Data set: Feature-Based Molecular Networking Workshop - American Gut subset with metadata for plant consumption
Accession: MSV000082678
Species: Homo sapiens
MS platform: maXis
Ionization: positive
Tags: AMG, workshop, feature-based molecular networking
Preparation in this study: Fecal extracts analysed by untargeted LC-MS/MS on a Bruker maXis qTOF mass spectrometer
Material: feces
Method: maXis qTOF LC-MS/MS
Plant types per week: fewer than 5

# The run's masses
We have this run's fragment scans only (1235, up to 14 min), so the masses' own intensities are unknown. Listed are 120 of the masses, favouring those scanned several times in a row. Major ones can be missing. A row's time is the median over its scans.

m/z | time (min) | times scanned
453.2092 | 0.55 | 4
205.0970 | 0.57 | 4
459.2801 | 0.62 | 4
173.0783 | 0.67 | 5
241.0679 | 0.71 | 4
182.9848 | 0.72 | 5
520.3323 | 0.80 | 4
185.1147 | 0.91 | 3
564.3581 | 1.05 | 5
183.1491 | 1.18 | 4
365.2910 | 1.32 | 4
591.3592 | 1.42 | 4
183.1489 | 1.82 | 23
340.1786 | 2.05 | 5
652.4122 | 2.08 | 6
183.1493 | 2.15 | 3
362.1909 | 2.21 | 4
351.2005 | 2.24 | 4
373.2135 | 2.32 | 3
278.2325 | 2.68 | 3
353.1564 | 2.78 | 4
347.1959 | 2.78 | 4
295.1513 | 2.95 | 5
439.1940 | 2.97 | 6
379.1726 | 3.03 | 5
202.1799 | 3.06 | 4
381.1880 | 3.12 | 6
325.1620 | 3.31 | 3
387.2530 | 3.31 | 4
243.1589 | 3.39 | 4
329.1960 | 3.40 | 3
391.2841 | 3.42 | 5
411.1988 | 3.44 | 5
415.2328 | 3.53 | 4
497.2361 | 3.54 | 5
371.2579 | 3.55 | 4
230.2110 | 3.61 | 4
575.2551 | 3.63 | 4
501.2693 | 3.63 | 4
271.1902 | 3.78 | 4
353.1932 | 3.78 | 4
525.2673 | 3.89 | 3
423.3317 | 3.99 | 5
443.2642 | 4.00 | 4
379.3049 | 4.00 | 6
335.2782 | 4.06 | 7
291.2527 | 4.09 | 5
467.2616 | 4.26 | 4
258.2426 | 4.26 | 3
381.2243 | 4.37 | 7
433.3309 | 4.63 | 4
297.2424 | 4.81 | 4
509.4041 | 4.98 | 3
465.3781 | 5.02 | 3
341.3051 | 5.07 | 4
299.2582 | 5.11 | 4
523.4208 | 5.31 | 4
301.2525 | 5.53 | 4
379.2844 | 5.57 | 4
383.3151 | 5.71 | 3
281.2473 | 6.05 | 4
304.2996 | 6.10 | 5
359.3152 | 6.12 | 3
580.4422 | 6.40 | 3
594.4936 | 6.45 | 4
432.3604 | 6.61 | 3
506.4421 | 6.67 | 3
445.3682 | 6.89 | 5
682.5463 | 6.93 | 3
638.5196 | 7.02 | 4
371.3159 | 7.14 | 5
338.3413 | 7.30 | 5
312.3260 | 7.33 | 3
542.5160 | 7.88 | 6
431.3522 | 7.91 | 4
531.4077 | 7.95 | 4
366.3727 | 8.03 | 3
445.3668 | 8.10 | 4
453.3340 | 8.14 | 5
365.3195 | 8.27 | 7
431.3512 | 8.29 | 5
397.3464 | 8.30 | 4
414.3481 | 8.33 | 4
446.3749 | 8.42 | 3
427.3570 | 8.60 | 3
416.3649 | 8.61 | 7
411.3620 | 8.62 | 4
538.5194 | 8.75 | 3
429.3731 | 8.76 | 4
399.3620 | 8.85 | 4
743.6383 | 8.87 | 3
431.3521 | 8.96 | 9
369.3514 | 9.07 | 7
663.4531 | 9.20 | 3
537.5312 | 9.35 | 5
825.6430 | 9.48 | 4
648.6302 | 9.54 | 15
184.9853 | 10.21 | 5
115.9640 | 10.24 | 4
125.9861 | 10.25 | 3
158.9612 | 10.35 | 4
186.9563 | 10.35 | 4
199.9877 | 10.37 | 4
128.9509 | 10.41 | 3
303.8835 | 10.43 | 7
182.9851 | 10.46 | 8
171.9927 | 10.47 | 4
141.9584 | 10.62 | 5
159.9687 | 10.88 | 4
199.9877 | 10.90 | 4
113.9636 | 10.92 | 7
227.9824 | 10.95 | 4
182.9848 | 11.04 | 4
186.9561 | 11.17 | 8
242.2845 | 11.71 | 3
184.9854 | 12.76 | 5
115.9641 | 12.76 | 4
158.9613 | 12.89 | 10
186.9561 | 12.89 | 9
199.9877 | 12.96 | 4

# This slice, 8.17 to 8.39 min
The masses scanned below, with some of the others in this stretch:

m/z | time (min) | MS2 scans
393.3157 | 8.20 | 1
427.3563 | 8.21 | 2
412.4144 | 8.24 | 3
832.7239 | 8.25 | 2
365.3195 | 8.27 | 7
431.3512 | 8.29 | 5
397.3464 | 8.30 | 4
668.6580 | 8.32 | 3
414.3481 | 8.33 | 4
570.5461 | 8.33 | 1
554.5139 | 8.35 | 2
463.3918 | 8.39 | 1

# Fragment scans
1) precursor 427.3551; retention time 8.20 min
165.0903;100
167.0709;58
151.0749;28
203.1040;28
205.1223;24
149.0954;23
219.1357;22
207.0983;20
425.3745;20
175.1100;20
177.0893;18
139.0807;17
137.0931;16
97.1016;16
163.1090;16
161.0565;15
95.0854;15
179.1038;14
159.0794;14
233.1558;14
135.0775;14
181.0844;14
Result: By mass alone: 97.1016 C7H13+, 95.0854 C7H11+. No confident formula. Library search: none.

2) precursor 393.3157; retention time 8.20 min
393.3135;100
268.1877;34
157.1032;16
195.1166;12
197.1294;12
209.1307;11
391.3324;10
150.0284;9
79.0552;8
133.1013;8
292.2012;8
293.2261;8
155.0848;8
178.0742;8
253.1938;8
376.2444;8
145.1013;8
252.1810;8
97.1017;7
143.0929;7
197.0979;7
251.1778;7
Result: By mass alone: 145.1013 C11H13+, 143.0929 C5H11N4O+, 133.1013 C10H13+, 97.1017 C7H13+. No confident formula. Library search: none.

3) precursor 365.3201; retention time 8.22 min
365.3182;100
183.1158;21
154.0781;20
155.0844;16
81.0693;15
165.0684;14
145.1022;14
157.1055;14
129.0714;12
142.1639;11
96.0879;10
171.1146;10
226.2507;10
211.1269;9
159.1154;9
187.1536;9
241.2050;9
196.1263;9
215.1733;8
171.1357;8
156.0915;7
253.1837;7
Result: Best ion formula, uncertain: C27H41+. A better scan would help confirm this.

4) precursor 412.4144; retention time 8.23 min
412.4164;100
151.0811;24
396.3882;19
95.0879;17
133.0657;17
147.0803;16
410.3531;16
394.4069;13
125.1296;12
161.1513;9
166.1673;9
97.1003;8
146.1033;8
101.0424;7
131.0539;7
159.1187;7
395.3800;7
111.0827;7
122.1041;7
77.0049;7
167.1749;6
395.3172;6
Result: Best ion formula, uncertain: C26H54NO2+.

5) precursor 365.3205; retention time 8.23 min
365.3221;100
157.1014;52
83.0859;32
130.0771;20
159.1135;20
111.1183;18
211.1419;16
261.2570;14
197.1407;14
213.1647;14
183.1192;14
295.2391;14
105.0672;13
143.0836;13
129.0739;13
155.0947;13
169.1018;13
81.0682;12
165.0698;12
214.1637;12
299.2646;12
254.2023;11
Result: Best ion formula, uncertain: C27H41+. A better scan would help confirm this.

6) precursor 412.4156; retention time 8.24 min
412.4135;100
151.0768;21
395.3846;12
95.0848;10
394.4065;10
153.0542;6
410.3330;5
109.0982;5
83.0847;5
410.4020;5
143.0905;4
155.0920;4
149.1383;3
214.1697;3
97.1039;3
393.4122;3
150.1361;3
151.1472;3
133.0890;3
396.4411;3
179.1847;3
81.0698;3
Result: The ion is C26H54NO2+. A better scan would help confirm this.

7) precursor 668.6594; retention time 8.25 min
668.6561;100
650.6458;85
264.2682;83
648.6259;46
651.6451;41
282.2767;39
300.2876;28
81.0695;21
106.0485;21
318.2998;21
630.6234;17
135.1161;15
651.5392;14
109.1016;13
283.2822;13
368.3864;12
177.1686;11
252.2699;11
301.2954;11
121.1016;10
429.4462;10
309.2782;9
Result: By mass alone: 121.1016 C9H13+, 109.1016 C8H13+, 81.0695 C6H9+. No confident formula. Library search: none.

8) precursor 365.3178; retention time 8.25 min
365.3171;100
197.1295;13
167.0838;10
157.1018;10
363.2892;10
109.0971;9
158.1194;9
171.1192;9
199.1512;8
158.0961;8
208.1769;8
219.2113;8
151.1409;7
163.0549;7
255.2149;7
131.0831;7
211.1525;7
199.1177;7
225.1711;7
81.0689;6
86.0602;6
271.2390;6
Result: By mass alone: 158.0961 C11H12N+, 157.1018 C12H13+, 86.0602 C4H8NO+. No confident formula. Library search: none.

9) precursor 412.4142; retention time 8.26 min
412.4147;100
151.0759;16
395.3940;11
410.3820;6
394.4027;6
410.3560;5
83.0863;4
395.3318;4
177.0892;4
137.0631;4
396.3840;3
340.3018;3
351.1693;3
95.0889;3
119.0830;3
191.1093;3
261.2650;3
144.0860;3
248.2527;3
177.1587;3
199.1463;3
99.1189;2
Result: The ion is C26H54NO2+.

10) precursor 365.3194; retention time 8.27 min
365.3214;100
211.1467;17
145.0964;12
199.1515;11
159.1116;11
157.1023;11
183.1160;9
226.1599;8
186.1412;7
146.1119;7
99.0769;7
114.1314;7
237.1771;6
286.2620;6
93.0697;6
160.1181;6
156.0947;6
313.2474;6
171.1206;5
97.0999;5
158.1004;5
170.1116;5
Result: Best ion formula, uncertain: C27H41+.

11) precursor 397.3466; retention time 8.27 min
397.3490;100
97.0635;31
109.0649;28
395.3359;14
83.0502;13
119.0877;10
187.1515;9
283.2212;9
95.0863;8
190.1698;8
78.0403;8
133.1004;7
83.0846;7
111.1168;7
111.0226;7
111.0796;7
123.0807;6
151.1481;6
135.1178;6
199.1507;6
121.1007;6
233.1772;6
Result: By mass alone: 151.1481 C11H19+, 123.0807 C8H11O+, 121.1007 C9H13+, 111.1168 C8H15+, 109.0649 C7H9O+. No confident formula. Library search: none.

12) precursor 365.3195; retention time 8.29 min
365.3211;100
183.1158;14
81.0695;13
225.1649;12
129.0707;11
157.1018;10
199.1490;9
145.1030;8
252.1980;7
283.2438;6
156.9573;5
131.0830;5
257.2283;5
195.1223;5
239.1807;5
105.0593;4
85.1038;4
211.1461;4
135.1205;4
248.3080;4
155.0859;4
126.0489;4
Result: Best ion formula, uncertain: C27H41+.

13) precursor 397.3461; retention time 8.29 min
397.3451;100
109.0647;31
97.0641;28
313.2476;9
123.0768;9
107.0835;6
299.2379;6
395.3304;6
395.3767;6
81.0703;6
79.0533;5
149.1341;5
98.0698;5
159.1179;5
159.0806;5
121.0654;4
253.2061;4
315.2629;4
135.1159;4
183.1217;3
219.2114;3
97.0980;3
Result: The ion is C28H45O+. Class: Steroids and steroid derivatives.
Annotated peaks:
- 79.0533: C6H7+
- 81.0703: C6H9+
- 97.0641: C6H9O+
- 109.0647: C7H9O+
- 121.0654: C8H9O+
- 135.1159: C10H15+
- 159.0806: C11H11O+
- 219.2114: C16H27+ (C12H18O lost)
- 299.2379: C21H31O+ (C7H14 lost)
- 397.3451: C28H45O+ precursor
Candidates for C28H44O [M+H]+, with the chance of each:
- 0.14 C=CC(C)CCCC(C)C1CCC2C3CCC4=CC(=O)CCC4(C)C3CCC12C
- 0.09 C=C(C)C(C)CCC(C)C1CCC2C3CCC4=CC(=O)CCC4(C)C3CCC12C
- 0.08 CC(C)C(C)C=CC(C)C1CCC2C3CCC4=CC(=O)CCC4(C)C3CCC12C
- 0.08 CC(C)=CCCC(C)(C)C1CCC2C3CCC4=CC(=O)CCC4(C)C3CCC21C
- 0.07 CCC(C=CCC1CCC2C3CCC4=CC(=O)CCC4(C)C3CCC12C)C(C)C
- 0.54 not listed

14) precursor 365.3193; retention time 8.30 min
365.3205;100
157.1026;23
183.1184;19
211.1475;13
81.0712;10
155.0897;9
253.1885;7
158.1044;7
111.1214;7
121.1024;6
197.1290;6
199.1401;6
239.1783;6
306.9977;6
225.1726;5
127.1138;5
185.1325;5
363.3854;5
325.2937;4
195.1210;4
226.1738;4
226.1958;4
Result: Best ion formula, uncertain: C27H41+.

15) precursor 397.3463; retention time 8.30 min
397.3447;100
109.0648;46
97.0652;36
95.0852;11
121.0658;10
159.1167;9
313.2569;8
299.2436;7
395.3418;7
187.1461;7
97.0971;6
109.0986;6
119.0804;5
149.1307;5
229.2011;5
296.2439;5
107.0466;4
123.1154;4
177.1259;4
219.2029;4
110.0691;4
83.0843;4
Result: Likely formula C28H44O ([M+H]+, ion C28H45O+). Class: Steroids and steroid derivatives.
Annotated peaks:
- 95.0852: C7H11+
- 97.0652: C6H9O+
- 109.0648: C7H9O+
- 159.1167: C12H15+
Candidates for C28H44O [M+H]+, with the chance of each:
- 0.14 C=C(C)C(C)CCC(C)C1CCC2C3CCC4=CC(=O)CCC4(C)C3CCC12C
- 0.14 C=CC(C)CCCC(C)C1CCC2C3CCC4=CC(=O)CCC4(C)C3CCC12C
- 0.12 CC(C)=C(C)CCC(C)C1CCC2C3CCC4=CC(=O)CCC4(C)C3CCC12C
- 0.07 CC(C)C(C)C=CC(C)C1CCC2C3CCC4=CC(=O)CCC4(C)C3CCC12C
- 0.04 Ergosta-4,24(28)-dien-3-one, C=C(CCC(C)C1CCC2C3CCC4=CC(=O)CCC4(C)C3CCC12C)C(C)C
- 0.49 not listed

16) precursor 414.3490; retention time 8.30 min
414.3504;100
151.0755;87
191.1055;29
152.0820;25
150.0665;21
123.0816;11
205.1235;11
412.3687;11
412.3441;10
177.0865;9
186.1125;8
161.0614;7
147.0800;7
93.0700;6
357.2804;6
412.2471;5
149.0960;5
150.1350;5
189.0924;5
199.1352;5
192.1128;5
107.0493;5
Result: By mass alone: 152.0820 C7H10N3O+, 151.0755 C9H11O2+, 149.0960 C10H13O+, 107.0493 C7H7O+, 93.0700 C7H9+. No confident formula. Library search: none.

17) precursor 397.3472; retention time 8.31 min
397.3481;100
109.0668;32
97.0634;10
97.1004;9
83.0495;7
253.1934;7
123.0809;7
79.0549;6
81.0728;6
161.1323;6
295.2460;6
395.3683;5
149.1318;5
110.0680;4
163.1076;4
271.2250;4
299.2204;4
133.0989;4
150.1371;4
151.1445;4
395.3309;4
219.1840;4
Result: The ion is C28H45O+. A better scan would help confirm this.

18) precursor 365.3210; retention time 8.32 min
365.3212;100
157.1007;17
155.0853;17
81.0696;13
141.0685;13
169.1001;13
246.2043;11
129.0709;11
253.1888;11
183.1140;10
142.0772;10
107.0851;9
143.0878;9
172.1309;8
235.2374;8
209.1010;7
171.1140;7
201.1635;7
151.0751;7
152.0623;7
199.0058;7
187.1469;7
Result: Best ion formula, uncertain: C27H41+. A better scan would help confirm this.

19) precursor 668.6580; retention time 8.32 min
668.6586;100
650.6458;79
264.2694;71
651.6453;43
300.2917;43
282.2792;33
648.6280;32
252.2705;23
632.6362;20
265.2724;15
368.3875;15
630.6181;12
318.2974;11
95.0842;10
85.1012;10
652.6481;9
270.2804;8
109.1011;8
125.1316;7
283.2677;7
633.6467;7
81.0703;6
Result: Likely the lipid Cer 42:0;O3 (C42H85NO4, [M+H]+).
Annotated peaks:
- 81.0703: C6H9+
- 85.1012: C6H13+
- 109.1011: C8H13+
- 125.1316: C9H17+
- 264.2694: C18H34N+
- 282.2792: C18H36NO+
- 368.3875: C24H50NO+
- 632.6362: C42H82NO2+ (2 H2O lost)
- 650.6458: C42H84NO3+ (H2O lost)
- 668.6586: C42H86NO4+ precursor

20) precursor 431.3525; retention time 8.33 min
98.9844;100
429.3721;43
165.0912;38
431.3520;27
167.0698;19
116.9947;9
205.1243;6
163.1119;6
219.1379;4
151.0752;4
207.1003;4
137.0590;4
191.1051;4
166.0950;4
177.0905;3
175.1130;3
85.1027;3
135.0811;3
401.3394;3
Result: By mass alone: 165.0912 C10H13O2+, 163.1119 C11H15O+. No confident formula. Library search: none.

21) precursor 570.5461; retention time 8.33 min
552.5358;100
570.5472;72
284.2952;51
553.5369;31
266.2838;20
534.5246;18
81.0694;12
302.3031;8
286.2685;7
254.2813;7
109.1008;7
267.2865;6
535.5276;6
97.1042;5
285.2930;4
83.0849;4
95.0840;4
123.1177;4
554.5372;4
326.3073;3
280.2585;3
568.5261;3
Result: A weak lead: Cer 35:0;O3, C35H71NO4, [M+H]+.
Annotated peaks:
- 81.0694: C6H9+
- 83.0849: C6H11+
- 109.1008: C8H13+
- 266.2838: C18H36N+
- 284.2952: C18H38NO+
- 534.5246: C35H68NO2+ (2 H2O lost)
- 552.5358: C35H70NO3+ (H2O lost)
- 570.5472: C35H72NO4+ precursor

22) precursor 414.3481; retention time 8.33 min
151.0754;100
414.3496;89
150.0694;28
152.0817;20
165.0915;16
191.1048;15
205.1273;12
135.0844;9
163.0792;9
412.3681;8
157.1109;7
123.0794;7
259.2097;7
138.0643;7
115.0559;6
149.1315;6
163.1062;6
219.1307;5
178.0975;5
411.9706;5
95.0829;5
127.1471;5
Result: By mass alone: 165.0915 C10H13O2+, 152.0817 C7H10N3O+. No confident formula. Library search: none.

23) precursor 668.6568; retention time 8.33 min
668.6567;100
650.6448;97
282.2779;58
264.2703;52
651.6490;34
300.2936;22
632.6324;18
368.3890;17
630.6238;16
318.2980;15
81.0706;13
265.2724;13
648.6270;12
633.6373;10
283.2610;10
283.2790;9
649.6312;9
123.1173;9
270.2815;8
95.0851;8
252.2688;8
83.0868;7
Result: By mass alone: 123.1173 C9H15+, 95.0851 C7H11+. No confident formula. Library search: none.

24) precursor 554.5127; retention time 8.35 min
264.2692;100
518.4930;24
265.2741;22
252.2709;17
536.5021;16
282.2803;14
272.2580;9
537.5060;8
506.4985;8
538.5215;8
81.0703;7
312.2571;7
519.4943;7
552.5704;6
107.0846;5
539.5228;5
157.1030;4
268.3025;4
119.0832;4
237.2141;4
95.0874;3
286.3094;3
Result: Losses from the precursor: H2O to 536.5021, 2 H2O to 518.4930. Ranked ion formulas (unconfirmed): C34H68NO4+, score 0.90. The first would be C34H67NO4 as [M+H]+. Under C34H68NO4+: fragments: 536.5021 C34H66NO3+, 518.4930 C34H64NO2+, 272.2580 C16H34NO2+, 264.2692 C18H34N+, 107.0846 C8H11+, 81.0703 C6H9+. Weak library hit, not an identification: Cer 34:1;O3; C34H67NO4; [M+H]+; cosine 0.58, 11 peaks.

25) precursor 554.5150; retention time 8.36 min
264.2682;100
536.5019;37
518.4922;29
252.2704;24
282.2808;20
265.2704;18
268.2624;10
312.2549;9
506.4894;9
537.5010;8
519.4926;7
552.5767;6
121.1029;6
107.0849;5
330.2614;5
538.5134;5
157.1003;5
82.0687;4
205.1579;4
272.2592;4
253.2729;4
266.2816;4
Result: Ranked ion formulas (unconfirmed): C34H68NO4+, score 0.88. The first would be C34H67NO4 as [M+H]+. Under C34H68NO4+: assigned product ions: 536.5019 C34H66NO3+, 518.4922 C34H64NO2+, 272.2592 C16H34NO2+, 264.2682 C18H34N+, 205.1579 C14H21O+, 157.1003 C12H13+, 107.0849 C8H11+. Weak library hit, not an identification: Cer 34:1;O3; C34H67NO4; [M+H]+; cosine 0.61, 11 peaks.

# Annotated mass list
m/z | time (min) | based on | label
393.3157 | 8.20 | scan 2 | not assigned
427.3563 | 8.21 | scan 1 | not assigned
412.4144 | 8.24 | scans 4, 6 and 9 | tentatively C26H54NO2+
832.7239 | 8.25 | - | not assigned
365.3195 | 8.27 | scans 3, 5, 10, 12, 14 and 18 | tentatively C27H41+
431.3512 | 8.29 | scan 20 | not assigned
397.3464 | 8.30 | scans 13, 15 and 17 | probably C28H44O [M+H]+
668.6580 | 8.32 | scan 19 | likely Cer 42:0;O3, C42H85NO4 [M+H]+
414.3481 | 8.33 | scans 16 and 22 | not assigned
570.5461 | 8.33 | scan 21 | tentatively Cer 35:0;O3, C35H71NO4 [M+H]+
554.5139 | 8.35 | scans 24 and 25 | not assigned
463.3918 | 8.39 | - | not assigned